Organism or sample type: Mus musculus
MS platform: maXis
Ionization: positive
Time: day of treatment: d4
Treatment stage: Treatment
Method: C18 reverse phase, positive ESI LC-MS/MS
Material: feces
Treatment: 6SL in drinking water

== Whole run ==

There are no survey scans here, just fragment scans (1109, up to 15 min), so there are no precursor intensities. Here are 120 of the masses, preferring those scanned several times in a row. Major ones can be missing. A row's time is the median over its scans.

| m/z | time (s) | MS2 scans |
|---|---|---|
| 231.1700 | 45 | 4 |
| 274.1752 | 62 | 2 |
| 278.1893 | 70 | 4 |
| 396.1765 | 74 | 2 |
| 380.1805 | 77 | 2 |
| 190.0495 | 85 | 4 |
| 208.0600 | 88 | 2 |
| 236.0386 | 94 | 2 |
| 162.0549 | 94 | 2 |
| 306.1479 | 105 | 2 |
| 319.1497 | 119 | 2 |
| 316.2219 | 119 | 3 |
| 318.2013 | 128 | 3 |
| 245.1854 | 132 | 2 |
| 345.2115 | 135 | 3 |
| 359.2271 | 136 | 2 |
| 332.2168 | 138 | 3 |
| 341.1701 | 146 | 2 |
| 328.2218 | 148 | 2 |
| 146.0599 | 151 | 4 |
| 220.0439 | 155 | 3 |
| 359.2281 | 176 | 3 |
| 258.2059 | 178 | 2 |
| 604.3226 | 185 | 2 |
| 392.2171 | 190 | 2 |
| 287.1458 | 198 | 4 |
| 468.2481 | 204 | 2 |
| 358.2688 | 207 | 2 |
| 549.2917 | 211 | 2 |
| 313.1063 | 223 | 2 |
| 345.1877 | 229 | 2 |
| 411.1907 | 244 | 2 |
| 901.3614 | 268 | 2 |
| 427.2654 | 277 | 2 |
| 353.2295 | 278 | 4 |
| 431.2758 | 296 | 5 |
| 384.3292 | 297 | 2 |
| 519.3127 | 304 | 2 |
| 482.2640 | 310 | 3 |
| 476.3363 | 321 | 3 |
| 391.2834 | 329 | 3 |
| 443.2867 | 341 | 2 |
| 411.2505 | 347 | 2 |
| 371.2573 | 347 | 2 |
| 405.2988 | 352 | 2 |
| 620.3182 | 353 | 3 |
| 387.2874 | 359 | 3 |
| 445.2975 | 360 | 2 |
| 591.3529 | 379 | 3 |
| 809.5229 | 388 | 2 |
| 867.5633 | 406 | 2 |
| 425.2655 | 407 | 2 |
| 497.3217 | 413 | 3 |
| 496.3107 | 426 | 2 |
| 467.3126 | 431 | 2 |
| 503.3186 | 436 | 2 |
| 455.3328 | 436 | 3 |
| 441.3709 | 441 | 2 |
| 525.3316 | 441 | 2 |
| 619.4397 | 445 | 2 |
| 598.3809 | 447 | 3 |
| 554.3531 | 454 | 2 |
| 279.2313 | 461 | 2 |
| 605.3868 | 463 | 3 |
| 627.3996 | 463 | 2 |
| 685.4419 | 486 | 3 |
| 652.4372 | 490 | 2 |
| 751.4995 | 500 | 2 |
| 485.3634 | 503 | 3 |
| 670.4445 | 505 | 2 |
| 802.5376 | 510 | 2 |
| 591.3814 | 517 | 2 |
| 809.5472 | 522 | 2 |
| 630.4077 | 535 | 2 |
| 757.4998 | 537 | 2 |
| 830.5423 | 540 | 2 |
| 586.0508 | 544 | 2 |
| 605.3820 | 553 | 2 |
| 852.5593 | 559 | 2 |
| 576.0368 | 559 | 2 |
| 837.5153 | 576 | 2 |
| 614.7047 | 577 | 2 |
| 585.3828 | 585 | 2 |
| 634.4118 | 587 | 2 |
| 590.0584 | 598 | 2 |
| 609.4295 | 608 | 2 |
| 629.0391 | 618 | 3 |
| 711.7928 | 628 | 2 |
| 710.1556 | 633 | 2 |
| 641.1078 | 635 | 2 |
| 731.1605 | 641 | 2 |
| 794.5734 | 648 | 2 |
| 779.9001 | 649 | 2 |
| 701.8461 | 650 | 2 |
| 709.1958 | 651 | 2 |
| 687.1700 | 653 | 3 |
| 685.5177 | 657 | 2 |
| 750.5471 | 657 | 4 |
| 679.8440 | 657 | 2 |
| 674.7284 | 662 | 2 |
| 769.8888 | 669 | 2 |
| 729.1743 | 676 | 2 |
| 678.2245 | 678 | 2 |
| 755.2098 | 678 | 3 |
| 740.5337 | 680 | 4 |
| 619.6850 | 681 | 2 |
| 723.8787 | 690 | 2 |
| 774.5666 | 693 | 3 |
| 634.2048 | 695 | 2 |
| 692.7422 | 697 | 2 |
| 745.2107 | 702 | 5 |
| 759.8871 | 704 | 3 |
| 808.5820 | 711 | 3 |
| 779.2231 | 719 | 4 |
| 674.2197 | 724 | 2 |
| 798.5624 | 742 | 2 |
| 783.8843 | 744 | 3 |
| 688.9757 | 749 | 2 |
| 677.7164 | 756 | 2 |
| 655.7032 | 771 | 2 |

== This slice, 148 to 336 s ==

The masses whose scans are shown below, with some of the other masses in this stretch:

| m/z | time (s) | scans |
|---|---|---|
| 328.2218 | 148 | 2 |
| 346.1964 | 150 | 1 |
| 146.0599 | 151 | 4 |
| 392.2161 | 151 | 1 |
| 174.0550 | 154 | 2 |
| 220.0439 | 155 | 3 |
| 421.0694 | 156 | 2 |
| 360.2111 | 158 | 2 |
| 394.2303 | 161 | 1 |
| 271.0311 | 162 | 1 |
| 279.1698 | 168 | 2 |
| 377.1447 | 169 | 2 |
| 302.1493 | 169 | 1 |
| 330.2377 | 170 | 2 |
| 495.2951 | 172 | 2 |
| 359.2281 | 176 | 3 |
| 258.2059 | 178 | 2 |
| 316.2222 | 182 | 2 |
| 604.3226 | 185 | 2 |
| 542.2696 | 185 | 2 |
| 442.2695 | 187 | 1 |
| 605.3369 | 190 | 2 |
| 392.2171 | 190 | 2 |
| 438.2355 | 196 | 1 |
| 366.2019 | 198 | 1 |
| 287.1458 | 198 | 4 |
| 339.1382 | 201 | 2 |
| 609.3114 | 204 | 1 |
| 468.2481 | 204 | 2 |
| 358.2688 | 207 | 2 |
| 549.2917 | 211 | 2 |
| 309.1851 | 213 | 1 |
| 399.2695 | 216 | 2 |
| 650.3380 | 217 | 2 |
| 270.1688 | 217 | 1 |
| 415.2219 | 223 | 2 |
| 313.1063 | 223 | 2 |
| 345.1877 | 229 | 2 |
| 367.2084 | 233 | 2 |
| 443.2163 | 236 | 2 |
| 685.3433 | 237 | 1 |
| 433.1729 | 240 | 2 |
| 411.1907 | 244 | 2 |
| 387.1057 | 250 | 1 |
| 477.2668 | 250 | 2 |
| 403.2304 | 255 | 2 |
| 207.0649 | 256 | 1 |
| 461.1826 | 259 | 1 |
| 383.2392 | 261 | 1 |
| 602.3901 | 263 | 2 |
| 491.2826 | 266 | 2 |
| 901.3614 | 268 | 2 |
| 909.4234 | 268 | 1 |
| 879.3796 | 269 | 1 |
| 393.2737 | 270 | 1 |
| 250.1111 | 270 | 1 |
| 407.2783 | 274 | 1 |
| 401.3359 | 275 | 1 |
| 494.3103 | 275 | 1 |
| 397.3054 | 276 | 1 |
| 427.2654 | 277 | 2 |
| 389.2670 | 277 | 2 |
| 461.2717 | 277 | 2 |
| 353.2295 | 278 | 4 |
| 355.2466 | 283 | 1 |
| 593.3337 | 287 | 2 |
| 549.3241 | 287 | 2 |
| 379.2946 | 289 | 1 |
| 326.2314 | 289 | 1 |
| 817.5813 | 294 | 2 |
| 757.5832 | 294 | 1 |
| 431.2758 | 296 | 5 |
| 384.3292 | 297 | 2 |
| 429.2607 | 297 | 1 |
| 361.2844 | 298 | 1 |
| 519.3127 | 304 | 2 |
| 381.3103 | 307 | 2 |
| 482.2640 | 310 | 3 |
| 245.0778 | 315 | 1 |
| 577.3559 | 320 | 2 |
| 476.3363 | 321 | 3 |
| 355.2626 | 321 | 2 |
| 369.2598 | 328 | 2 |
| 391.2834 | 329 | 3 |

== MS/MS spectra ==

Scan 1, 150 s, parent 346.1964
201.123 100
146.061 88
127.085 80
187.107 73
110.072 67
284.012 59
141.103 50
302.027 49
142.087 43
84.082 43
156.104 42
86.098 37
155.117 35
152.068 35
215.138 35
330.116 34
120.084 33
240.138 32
Best ion formula, uncertain: C15H28N3O6+. This scan alone may not settle the call. Estimated probability 0.76.
Possible structures for C15H27N3O6 [M+H]+ (probability):
  Leu-Asp-Val, CC(C)CC(N)C(=O)NC(CC(=O)O)C(=O)NC(C(=O)O)C(C)C 6%
  Asp-Leu-Val, CC(C)CC(NC(=O)C(N)CC(=O)O)C(=O)NC(C(=O)O)C(C)C 6%
  Asp-Ile-Val, CCC(C)C(NC(=O)C(N)CC(=O)O)C(=O)NC(C(=O)O)C(C)C 3%
  none of these 85%
Assigned peaks:
  215.138: C10H19N2O3+ loss of C5H9NO3
  201.123: C9H17N2O3+ loss of C6H11NO3
  187.107: C8H15N2O3+ loss of C7H13NO3
  155.117: C8H15N2O+ loss of C7H13NO5
  146.061: C9H8NO+
  142.087: C7H12NO2+
  141.103: C7H13N2O+
  127.085: C6H11N2O+
  84.082: C5H10N+

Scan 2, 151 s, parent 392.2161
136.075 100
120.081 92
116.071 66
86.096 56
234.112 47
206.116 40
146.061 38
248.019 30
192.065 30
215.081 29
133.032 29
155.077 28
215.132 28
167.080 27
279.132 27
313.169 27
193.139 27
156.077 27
Fragments with one fitting formula: 120.081 C8H10N+, 116.071 C5H10NO2+, 86.096 C5H12N+. Possible markers: 120.081 (phenylalanine immonium), 86.096 (leucine or isoleucine immonium). No formula scored well. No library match.

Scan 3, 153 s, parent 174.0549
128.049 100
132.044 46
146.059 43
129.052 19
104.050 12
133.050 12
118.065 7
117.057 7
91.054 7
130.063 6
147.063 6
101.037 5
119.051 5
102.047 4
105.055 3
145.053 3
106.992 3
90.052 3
Composition C10H8NO2+; not identified further. Estimated probability 1.00. Likely class: Indoles and derivatives.
Assigned peaks:
  146.059: C9H8NO+ loss of CO
  132.044: C8H6NO+ loss of C2H2O
  128.049: C9H6N+ loss of CH2O2
  118.065: C8H8N+ loss of C2O2
  104.050: C7H6N+ loss of C3H2O2
  91.054: C7H7+ loss of C3HNO2

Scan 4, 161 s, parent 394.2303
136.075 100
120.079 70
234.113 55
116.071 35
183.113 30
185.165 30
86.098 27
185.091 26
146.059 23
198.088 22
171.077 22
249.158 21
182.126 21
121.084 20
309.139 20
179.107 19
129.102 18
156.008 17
Fragments with one fitting formula: 116.071 C5H10NO2+. No formula scored well. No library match.

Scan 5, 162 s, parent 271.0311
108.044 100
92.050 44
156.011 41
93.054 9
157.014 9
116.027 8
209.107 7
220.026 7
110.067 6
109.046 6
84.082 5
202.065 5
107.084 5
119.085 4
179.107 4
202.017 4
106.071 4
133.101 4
Formula C9H10N4O2S2, ion [M+H]+. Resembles sulfamethizole (Cc1nnc(NS(=O)(=O)c2ccc(N)cc2)s1) but not peak for peak; possibly an isomer. (Benzenoids > Benzene and substituted derivatives).
Assigned peaks:
  156.011: C6H6NO2S+ loss of C3H5N3S
  116.027: C3H6N3S+ loss of C6H5NO2S
  108.044: C6H6NO+ loss of C3H5N3OS2
  92.050: C6H6N+ loss of C3H5N3O2S2

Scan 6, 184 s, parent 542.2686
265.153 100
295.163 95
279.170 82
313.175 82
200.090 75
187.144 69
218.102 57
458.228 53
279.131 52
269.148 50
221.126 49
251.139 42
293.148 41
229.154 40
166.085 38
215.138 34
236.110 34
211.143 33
C25H40N3O10+; most likely C25H39N3O10 as [M+H]+. No structure assigned. Estimated probability 0.93. Likely class: Carboxylic acids and derivatives.
Possible structures for C25H39N3O10 [M+H]+ (probability):
  CC(C)CC(NC(=O)C(NCC(=O)C(O)C(O)C(O)CO)C(C)O)C(=O)NC(Cc1ccccc1)C(=O)O (in silico) 18%
  CCC(C)C(NC(=O)C(NCC(=O)C(O)C(O)C(O)CO)C(C)O)C(=O)NC(Cc1ccccc1)C(=O)O (in silico) 3%
  none of these 79%
Assigned peaks:
  458.228: C24H32N3O6+
  313.175: C15H25N2O5+
  295.163: C15H23N2O4+
  293.148: C15H21N2O4+
  279.170: C15H23N2O3+
  269.148: C13H21N2O4+
  251.139: C13H19N2O3+
  229.154: C11H21N2O3+
  218.102: C9H16NO5+
  215.138: C10H19N2O3+
  211.143: C11H19N2O2+
  200.090: C9H14NO4+
  187.144: C9H19N2O2+
  166.085: C9H12NO2+

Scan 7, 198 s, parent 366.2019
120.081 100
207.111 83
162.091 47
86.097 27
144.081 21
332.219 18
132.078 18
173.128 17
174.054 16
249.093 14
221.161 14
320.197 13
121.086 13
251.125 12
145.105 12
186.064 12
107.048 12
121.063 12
C18H28N3O5+; most likely C18H27N3O5 as [M+H]+. No structure assigned. Estimated probability 0.73.
Possible structures for C18H27N3O5 [M+H]+ (probability):
  Ser-Phe-Ile, CCC(C)C(NC(=O)C(Cc1ccccc1)NC(=O)C(N)CO)C(=O)O 7%
  Phe-Ser-Ile, CCC(C)C(NC(=O)C(CO)NC(=O)C(N)Cc1ccccc1)C(=O)O 7%
  Leu-Ser-Phe, CC(C)CC(N)C(=O)NC(CO)C(=O)NC(Cc1ccccc1)C(=O)O 6%
  Ser-Leu-Phe, CC(C)CC(NC(=O)C(N)CO)C(=O)NC(Cc1ccccc1)C(=O)O 5%
  Ser-Phe-Leu, CC(C)CC(NC(=O)C(Cc1ccccc1)NC(=O)C(N)CO)C(=O)O 3%
  none of these 72%
Assigned peaks:
  320.197: C17H26N3O3+ loss of CH2O2
  207.111: C11H15N2O2+ loss of C7H13NO3
  174.054: C10H8NO2+ loss of C8H20N2O3
  173.128: C8H17N2O2+ loss of C10H11NO3
  162.091: C10H12NO+
  144.081: C10H10N+
  120.081: C8H10N+
  86.097: C5H12N+

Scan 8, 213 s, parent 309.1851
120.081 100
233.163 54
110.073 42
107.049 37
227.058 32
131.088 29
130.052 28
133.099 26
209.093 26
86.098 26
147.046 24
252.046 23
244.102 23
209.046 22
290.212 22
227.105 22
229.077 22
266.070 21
Fragments with one fitting formula: 120.081 C8H10N+. Possible markers: 120.081 (phenylalanine immonium). No formula scored well. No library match.

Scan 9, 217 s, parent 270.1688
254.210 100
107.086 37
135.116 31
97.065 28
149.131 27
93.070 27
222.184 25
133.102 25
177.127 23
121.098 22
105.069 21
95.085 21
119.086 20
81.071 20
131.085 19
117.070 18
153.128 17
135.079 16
C14H24NO4+; most likely C14H23NO4 as [M+H]+. No structure assigned. Estimated probability 0.83. Likely class: Carboxylic acids and derivatives. This scan alone may not settle the call.
Assigned peaks:
  177.127: C12H17O+ loss of C2H7NO3
  153.128: C10H17O+ loss of C4H7NO3
  135.116: C10H15+ loss of C4H9NO4
  133.102: C10H13+ loss of C4H11NO4
  131.085: C10H11+
  119.086: C9H11+ loss of C5H13NO4
  117.070: C9H9+
  107.086: C8H11+ loss of C6H13NO4
  105.069: C8H9+ loss of C6H15NO4
  97.065: C6H9O+ loss of C8H15NO3
  95.085: C7H11+ loss of C7H13NO4
  93.070: C7H9+ loss of C7H15NO4
  81.071: C6H9+ loss of C8H15NO4

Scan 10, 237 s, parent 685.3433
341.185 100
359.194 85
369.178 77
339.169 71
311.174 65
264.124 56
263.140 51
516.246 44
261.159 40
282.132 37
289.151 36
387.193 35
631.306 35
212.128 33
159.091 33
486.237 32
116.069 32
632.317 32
C35H49N4O10+; most likely C35H48N4O10 as [M+H]+. No structure assigned. Estimated probability 0.77.
Possible structures for C35H48N4O10 [M+H]+ (probability):
  CC(C)CC(NC(=O)C(Cc1ccccc1)NCC(=O)C(O)C(O)C(O)CO)C(=O)NC(Cc1ccccc1)C(=O)N1CCCC1C(=O)O (in silico) 10%
  CCC(C)C(NC(=O)C(Cc1ccccc1)NCC(=O)C(O)C(O)C(O)CO)C(=O)NC(Cc1ccccc1)C(=O)N1CCCC1C(=O)O (in silico) 4%
  none of these 86%
Assigned peaks:
  632.317: C32H46N3O10+ loss of C3H3N
  341.185: C20H25N2O3+
  339.169: C20H23N2O3+
  311.174: C19H23N2O2+
  289.151: C11H21N4O5+
  264.124: C14H18NO4+
  263.140: C14H19N2O3+
  261.159: C15H21N2O2+
  212.128: C11H18NO3+
  159.091: C10H11N2+

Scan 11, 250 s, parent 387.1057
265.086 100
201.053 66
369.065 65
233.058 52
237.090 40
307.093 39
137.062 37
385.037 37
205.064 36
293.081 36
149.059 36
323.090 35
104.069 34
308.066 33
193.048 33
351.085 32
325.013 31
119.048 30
[M+H]+ of C20H18O8; a weak lead is DCA-CC, COc1cc(C2Oc3c(OC)cc(C=CC(=O)O)cc3C2C(=O)O)ccc1O or something close to it. This scan alone may not settle the call. Estimated probability 0.60.
Possible structures for C20H18O8 [M+H]+ (probability):
  DCA-CC, COc1cc(C2Oc3c(OC)cc(C=CC(=O)O)cc3C2C(=O)O)ccc1O 21%
  COc1cc(C=C(C(=O)O)C(=Cc2ccc(O)c(OC)c2)C(=O)O)ccc1O 16%
  COc1cc(C=C2C(=O)OC(c3ccc(O)c(OC)c3)C2C(=O)O)ccc1O 4%
  COc1cc(C=C(C(=O)O)c2c(C=CC(=O)O)ccc(OC)c2O)ccc1O 4%
  none of these 55%
Assigned peaks:
  351.085: C20H15O6+ loss of 2 H2O
  323.090: C19H15O5+ loss of CH2O2 + H2O
  293.081: C18H13O4+ loss of C2H6O4
  265.086: C17H13O3+ loss of C3H6O5
  237.090: C16H13O2+ loss of C4H6O6
  233.058: C16H9O2+ loss of C4H10O6
  205.064: C15H9O+ loss of C5H10O7
  201.053: C12H9O3+ loss of C8H10O5
  193.048: C10H9O4+ loss of C10H10O4
  149.059: C9H9O2+
  119.048: C8H7O+

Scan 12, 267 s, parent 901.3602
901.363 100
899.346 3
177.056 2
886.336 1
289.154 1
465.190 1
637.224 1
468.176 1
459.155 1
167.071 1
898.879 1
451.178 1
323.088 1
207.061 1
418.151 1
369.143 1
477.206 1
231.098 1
Best ion formula, uncertain: C48H54N4NaO12+. This ion alone may not settle the call. Estimated probability 0.67.
Assigned peaks:
  901.363: C48H54N4NaO12+ (precursor)
  177.056: C10H9O3+
  167.071: C9H11O3+

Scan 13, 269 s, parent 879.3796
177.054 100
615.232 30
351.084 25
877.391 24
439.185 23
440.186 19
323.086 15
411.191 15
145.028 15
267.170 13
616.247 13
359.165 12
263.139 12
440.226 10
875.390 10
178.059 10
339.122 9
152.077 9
Best ion formula, uncertain: C48H55N4O12+. This scan alone may not settle the call. Estimated probability 0.72.
Assigned peaks:
  411.191: C23H27N2O5+
  267.170: C14H23N2O3+
  263.139: C14H19N2O3+
  177.054: C10H9O3+
  145.028: C9H5O2+

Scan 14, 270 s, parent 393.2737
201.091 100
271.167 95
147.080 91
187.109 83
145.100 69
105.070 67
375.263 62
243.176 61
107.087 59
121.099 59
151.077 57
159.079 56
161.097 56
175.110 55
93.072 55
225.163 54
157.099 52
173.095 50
Best ion formula, uncertain: C22H37N2O4+. This scan alone may not settle the call. Estimated probability 0.78.
Assigned peaks:
  375.263: C22H35N2O3+ loss of H2O
  271.167: C13H23N2O4+ loss of C9H14
  201.091: C13H13O2+
  175.110: C12H15O+
  173.095: C12H13O+
  161.097: C11H13O+
  159.079: C11H11O+
  151.077: C9H11O2+
  147.080: C10H11O+
  145.100: C11H13+
  105.070: C8H9+

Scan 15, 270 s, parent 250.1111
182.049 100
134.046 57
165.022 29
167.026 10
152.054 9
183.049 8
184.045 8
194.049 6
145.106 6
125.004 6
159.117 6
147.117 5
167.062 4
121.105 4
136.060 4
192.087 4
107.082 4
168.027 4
C11H16N5S+; most likely C11H15N5S as [M+H]+. No structure assigned. This scan alone may not settle the call. Estimated probability 0.71.
Possible structures for C11H15N5S [M+H]+ (probability):
  N-(3-methylbut-2-enyl)-2-methylsulfanyl-7H-purin-6-amine, CSc1nc(NCC=C(C)C)c2[nH]cnc2n1 25%
  N-(3-methylbut-3-enyl)-2-methylsulfanyl-7H-purin-6-amine, C=C(C)CCNc1nc(SC)nc2nc[nH]c12 3%
  none of these 72%
Assigned peaks:
  194.049: C7H8N5S+ loss of C4H8
  182.049: C6H8N5S+ loss of C5H8
  165.022: C6H5N4S+ loss of C5H11N
  134.046: C5H4N5+ loss of C6H12S

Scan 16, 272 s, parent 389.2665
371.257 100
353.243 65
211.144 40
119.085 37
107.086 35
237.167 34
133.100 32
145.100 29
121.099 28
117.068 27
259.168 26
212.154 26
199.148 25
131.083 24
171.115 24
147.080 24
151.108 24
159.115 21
Best ion formula, uncertain: C24H37O4+.

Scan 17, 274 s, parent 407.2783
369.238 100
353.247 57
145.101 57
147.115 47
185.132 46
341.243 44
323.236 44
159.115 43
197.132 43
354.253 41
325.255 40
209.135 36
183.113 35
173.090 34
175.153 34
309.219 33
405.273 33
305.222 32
Composition C24H39O5+; not identified further.

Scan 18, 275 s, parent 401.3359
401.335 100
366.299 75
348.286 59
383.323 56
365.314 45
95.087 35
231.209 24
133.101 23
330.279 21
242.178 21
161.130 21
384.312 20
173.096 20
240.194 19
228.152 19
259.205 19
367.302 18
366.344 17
Best ion formula, uncertain: C22H45N2O4+. This scan alone may not settle the call.

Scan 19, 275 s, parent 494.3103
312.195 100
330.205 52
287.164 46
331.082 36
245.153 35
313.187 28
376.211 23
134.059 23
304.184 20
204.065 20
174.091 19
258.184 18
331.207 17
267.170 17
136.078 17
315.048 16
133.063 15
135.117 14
Best ion formula, uncertain: C27H44NO7+. This scan alone may not settle the call. Estimated probability 0.69.
Assigned peaks:
  376.211: C21H30NO5+ loss of C6H14O2
  330.205: C20H28NO3+ loss of C7H16O4
  287.164: C18H23O3+
  258.184: C17H24NO+
  245.153: C16H21O2+
  204.065: C11H10NO3+
  174.091: C11H12NO+
  135.117: C10H15+
  134.059: C8H8NO+

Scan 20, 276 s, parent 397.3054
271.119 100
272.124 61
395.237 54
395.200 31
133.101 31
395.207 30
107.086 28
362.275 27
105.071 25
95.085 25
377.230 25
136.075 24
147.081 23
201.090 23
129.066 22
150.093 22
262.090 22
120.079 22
Fragments with one fitting formula: 150.093 C9H12NO+, 133.101 C10H13+, 107.086 C8H11+, 105.071 C8H9+. No formula scored well. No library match.

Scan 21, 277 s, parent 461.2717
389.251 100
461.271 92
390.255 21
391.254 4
C21H42NaO9+; most likely C21H42O9 as [M+Na]+. No structure assigned. Estimated probability 0.78.
Possible structures for C21H42O9 [M+Na]+ (probability):
  CC(O)COC(C)COC(C)COC(C)COC(C)COC(C)COCCC(=O)O 24%
  CC(O)COC(C)COC(C)COC(C)COC(C)COC(C)COC(C)C(=O)O (in silico) 11%
  none of these 65%

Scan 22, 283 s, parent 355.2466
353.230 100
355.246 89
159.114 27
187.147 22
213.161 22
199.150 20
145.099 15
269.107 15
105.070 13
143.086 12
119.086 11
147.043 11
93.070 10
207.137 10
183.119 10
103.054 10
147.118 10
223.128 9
Composition C20H35O5+; not identified further. This scan alone may not settle the call.

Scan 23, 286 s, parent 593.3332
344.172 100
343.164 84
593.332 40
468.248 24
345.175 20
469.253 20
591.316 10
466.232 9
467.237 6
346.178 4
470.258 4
C33H45N4O6+; most likely C33H44N4O6 as [M+H]+. No structure assigned. Estimated probability 0.87. Likely class: Tetrapyrroles and derivatives.
Possible structures for C33H44N4O6 [M+H]+ (probability):
  CCC1=C(C)C(=O)NC1CC1=NC(=Cc2[nH]c(CC3NC(=O)C(CC)C3C)c(C)c2CCC(=O)O)C(CCC(=O)O)=C1C (in silico) 12%
  CCC=C(C)C(Cc1[nH]c(C=C2N=C(CC3NC(=O)C(C)=C3CC)C(C)=C2CCC(=O)O)c(CCC(=O)O)c1C)NC=O 4%
  none of these 84%
Assigned peaks:
  593.332: C33H45N4O6+ (precursor)
  468.248: C26H34N3O5+ loss of C7H11NO
  466.232: C26H32N3O5+ loss of C7H13NO
  343.164: C19H23N2O4+

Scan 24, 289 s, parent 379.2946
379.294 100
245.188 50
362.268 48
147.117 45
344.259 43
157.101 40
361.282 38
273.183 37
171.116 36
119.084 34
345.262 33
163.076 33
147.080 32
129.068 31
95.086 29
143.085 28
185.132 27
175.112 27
C22H39N2O3+; most likely C22H38N2O3 as [M+H]+. No structure assigned. This scan alone may not settle the call. Estimated probability 0.76.
Assigned peaks:
  379.294: C22H39N2O3+ (precursor)
  362.268: C22H36NO3+ loss of NH3
  361.282: C22H37N2O2+ loss of H2O
  344.259: C22H34NO2+ loss of H2O + NH3
  245.188: C17H25O+ loss of C5H14N2O2
  185.132: C14H17+
  175.112: C12H15O+
  171.116: C13H15+
  163.076: C10H11O2+
  157.101: C12H13+
  147.117: C11H15+
  147.080: C10H11O+
  143.085: C11H11+
  119.084: C9H11+
  95.086: C7H11+

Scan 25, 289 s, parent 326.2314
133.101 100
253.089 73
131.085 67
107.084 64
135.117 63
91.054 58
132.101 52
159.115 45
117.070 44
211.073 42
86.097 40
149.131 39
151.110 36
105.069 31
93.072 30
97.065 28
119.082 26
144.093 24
Best ion formula, uncertain: C18H32NO4+. Estimated probability 0.88.
Assigned peaks:
  135.117: C10H15+ loss of C8H17NO4
  133.101: C10H13+ loss of C8H19NO4
  132.101: C6H14NO2+ loss of C12H18O2
  131.085: C10H11+
  117.070: C9H9+
  107.084: C8H11+
  105.069: C8H9+
  97.065: C6H9O+
  91.054: C7H7+
  86.097: C5H12N+

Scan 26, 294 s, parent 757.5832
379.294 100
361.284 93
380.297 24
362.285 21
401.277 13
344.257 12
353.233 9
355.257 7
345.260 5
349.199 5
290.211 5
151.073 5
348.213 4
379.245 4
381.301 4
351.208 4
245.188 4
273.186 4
Possibly a dimer of the ion at 379.294. Candidate ion formulas, none certain: C42H82N2O7P+, score 0.23. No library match.

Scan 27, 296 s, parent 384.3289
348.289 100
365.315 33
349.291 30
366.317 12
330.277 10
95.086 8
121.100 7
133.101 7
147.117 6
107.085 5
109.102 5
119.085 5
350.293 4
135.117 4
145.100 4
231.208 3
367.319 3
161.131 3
Fragments with one fitting formula: 147.117 C11H15+, 133.101 C10H13+, 95.086 C7H11+. No formula scored well. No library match.

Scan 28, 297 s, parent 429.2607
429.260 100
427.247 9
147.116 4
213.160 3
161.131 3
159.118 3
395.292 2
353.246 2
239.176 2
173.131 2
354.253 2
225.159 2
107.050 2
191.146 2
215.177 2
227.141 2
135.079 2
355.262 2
Best ion formula, uncertain: C24H38NaO5+. Estimated probability 0.80.
Assigned peaks:
  429.260: C24H38NaO5+ (precursor)
  159.118: C12H15+
  147.116: C11H15+
  135.079: C7H12NaO+
  107.050: C7H7O+

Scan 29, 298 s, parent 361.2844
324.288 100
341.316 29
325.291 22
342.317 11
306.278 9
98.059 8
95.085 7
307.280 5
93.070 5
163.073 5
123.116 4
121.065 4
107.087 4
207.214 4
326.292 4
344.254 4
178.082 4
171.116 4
Composition C22H37N2O2+; not identified further. This scan alone may not settle the call. Much of the strong signal is not assigned to this ion.

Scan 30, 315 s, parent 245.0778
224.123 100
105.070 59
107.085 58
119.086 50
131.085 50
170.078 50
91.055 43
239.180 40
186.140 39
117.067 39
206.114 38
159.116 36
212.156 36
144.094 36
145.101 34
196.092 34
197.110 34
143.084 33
Best ion formula, uncertain: C12H14NaO4+. This scan alone may not settle the call. Much of the strong signal is not assigned to this ion.

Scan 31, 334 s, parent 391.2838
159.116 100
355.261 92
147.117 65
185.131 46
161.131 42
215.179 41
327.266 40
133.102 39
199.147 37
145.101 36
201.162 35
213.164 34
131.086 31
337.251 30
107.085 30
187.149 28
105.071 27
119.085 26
C24H39O4+; most likely C24H38O4 as [M+H]+. No structure assigned. Estimated probability 0.78. Likely class: Steroids and steroid derivatives.
Possible structures (probability):
  CC(CCC(=O)O)C1CCC2C3CC(=O)C4CC(O)CCC4(C)C3CCC12C as [M+H]+ 16%
  3beta,7beta-Dihydroxychol-5-en-24-oic Acid, CC(CCC(=O)O)C1CCC2C3C(O)C=C4CC(O)CCC4(C)C3CCC12C as [M+H]+ 6%
  Muricholic acid, CC(CCC(=O)O)C1CCC2C3C(O)C(O)C4CC(O)CCC4(C)C3CCC12C as [M+H-H2O]+ 4%
  12alpha-hydroxy-3-oxo-5beta-cholan-24-oate, CC(CCC(=O)O)C1CCC2C3CCC4CC(=O)CCC4(C)C3CC(O)C12C as [M+H]+ 4%
  none of these 70%
Assigned peaks:
  355.261: C24H35O2+ loss of 2 H2O
  337.251: C24H33O+ loss of 3 H2O
  327.266: C23H35O+ loss of CH2O2 + H2O
  215.179: C16H23+ loss of C8H16O4
  213.164: C16H21+ loss of C8H18O4
  201.162: C15H21+ loss of C9H18O4
  199.147: C15H19+ loss of C9H20O4
  187.149: C14H19+
  185.131: C14H17+
  161.131: C12H17+
  159.116: C12H15+
  147.117: C11H15+
  145.101: C11H13+
  133.102: C10H13+
  131.086: C10H11+
  119.085: C9H11+
  107.085: C8H11+

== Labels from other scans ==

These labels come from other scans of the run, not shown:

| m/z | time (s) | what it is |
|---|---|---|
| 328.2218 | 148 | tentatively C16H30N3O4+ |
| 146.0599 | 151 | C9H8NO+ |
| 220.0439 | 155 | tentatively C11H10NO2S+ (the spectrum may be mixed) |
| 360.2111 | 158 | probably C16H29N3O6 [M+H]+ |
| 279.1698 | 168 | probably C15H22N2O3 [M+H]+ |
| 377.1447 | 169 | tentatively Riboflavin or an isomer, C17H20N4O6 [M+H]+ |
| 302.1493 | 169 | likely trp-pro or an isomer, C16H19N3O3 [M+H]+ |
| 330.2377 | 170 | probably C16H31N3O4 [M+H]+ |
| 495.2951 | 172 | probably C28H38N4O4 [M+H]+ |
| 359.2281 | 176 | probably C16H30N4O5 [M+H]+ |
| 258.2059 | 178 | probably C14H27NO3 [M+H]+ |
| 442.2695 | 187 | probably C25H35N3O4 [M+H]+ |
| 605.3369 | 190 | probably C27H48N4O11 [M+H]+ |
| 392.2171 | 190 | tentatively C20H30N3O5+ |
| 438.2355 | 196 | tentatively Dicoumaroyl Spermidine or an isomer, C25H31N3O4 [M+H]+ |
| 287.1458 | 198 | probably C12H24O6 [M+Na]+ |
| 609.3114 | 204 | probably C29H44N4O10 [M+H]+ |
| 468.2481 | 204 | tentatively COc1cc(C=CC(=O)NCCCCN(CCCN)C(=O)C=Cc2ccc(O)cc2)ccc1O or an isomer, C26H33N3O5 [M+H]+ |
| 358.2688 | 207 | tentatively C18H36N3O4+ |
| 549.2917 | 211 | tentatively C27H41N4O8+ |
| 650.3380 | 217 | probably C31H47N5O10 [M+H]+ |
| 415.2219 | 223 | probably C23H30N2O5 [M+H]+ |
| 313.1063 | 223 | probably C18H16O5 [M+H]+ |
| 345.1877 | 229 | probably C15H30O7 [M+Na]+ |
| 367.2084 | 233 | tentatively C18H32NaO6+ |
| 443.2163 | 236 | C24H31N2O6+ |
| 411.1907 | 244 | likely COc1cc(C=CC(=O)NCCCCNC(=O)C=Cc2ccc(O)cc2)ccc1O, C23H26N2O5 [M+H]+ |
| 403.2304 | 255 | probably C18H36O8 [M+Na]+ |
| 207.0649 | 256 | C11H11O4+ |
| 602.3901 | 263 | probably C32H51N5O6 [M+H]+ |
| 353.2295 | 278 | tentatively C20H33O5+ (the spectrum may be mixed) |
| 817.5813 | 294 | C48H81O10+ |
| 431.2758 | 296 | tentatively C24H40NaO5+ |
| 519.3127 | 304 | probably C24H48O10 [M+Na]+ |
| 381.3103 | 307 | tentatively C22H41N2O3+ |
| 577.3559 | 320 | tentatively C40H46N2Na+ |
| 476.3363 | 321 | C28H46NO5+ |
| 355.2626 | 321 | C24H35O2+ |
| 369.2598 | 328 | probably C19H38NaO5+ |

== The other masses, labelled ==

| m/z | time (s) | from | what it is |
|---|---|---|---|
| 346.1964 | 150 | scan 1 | tentatively C15H28N3O6+ |
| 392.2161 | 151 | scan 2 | unlabelled |
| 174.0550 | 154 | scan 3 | C10H8NO2+ |
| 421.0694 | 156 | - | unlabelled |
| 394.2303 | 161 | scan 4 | unlabelled |
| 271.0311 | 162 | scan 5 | tentatively sulfamethizole or an isomer, C9H10N4O2S2 [M+H]+, often an added standard |
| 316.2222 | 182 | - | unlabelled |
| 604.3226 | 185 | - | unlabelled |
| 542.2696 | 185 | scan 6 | probably C25H39N3O10 [M+H]+ |
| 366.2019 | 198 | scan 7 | probably C18H27N3O5 [M+H]+ |
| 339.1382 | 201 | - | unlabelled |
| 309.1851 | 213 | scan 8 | unlabelled |
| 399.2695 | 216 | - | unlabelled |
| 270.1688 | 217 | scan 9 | probably C14H23NO4 [M+H]+ |
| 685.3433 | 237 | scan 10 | probably C35H48N4O10 [M+H]+ |
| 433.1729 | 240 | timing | probably [M+Na]+ of the molecule that gives 411.1907 (C23H26N2O5) |
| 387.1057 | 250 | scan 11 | tentatively DCA-CC or an isomer, C20H18O8 [M+H]+ |
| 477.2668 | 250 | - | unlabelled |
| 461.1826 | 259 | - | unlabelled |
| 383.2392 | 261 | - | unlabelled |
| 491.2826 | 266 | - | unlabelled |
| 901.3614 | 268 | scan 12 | tentatively C48H54N4NaO12+ |
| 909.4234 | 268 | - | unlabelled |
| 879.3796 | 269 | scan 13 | tentatively C48H55N4O12+ |
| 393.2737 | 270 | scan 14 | tentatively C22H37N2O4+ |
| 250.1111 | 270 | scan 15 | probably C11H15N5S [M+H]+ |
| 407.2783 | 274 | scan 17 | probably C24H39O5+ |
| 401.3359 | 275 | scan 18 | tentatively C22H45N2O4+ |
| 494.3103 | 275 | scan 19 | tentatively C27H44NO7+ |
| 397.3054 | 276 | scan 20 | unlabelled |
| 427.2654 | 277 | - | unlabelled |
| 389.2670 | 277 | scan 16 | tentatively C24H37O4+ |
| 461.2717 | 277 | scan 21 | probably C21H42O9 [M+Na]+ |
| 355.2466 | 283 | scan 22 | probably C20H35O5+ |
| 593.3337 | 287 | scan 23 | probably C33H44N4O6 [M+H]+ |
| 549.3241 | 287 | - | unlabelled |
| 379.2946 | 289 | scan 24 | probably C22H38N2O3 [M+H]+ |
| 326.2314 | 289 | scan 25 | tentatively C18H32NO4+ |
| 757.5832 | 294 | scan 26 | unlabelled |
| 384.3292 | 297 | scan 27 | unlabelled |
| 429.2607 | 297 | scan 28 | tentatively C24H38NaO5+ |
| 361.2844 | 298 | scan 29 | probably C22H37N2O2+ (the spectrum may be mixed) |
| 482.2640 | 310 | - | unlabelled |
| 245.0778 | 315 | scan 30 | tentatively C12H14NaO4+ (the spectrum may be mixed) |
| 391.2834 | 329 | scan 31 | probably C24H38O4 [M+H]+ |

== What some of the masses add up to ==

- At 244 s, 2 masses probably come from one molecule, likely COc1cc(C=CC(=O)NCCCCNC(=O)C=Cc2ccc(O)cc2)ccc1O (C23H26N2O5): 411.1907 [M+H]+ and 433.1729 [M+Na]+.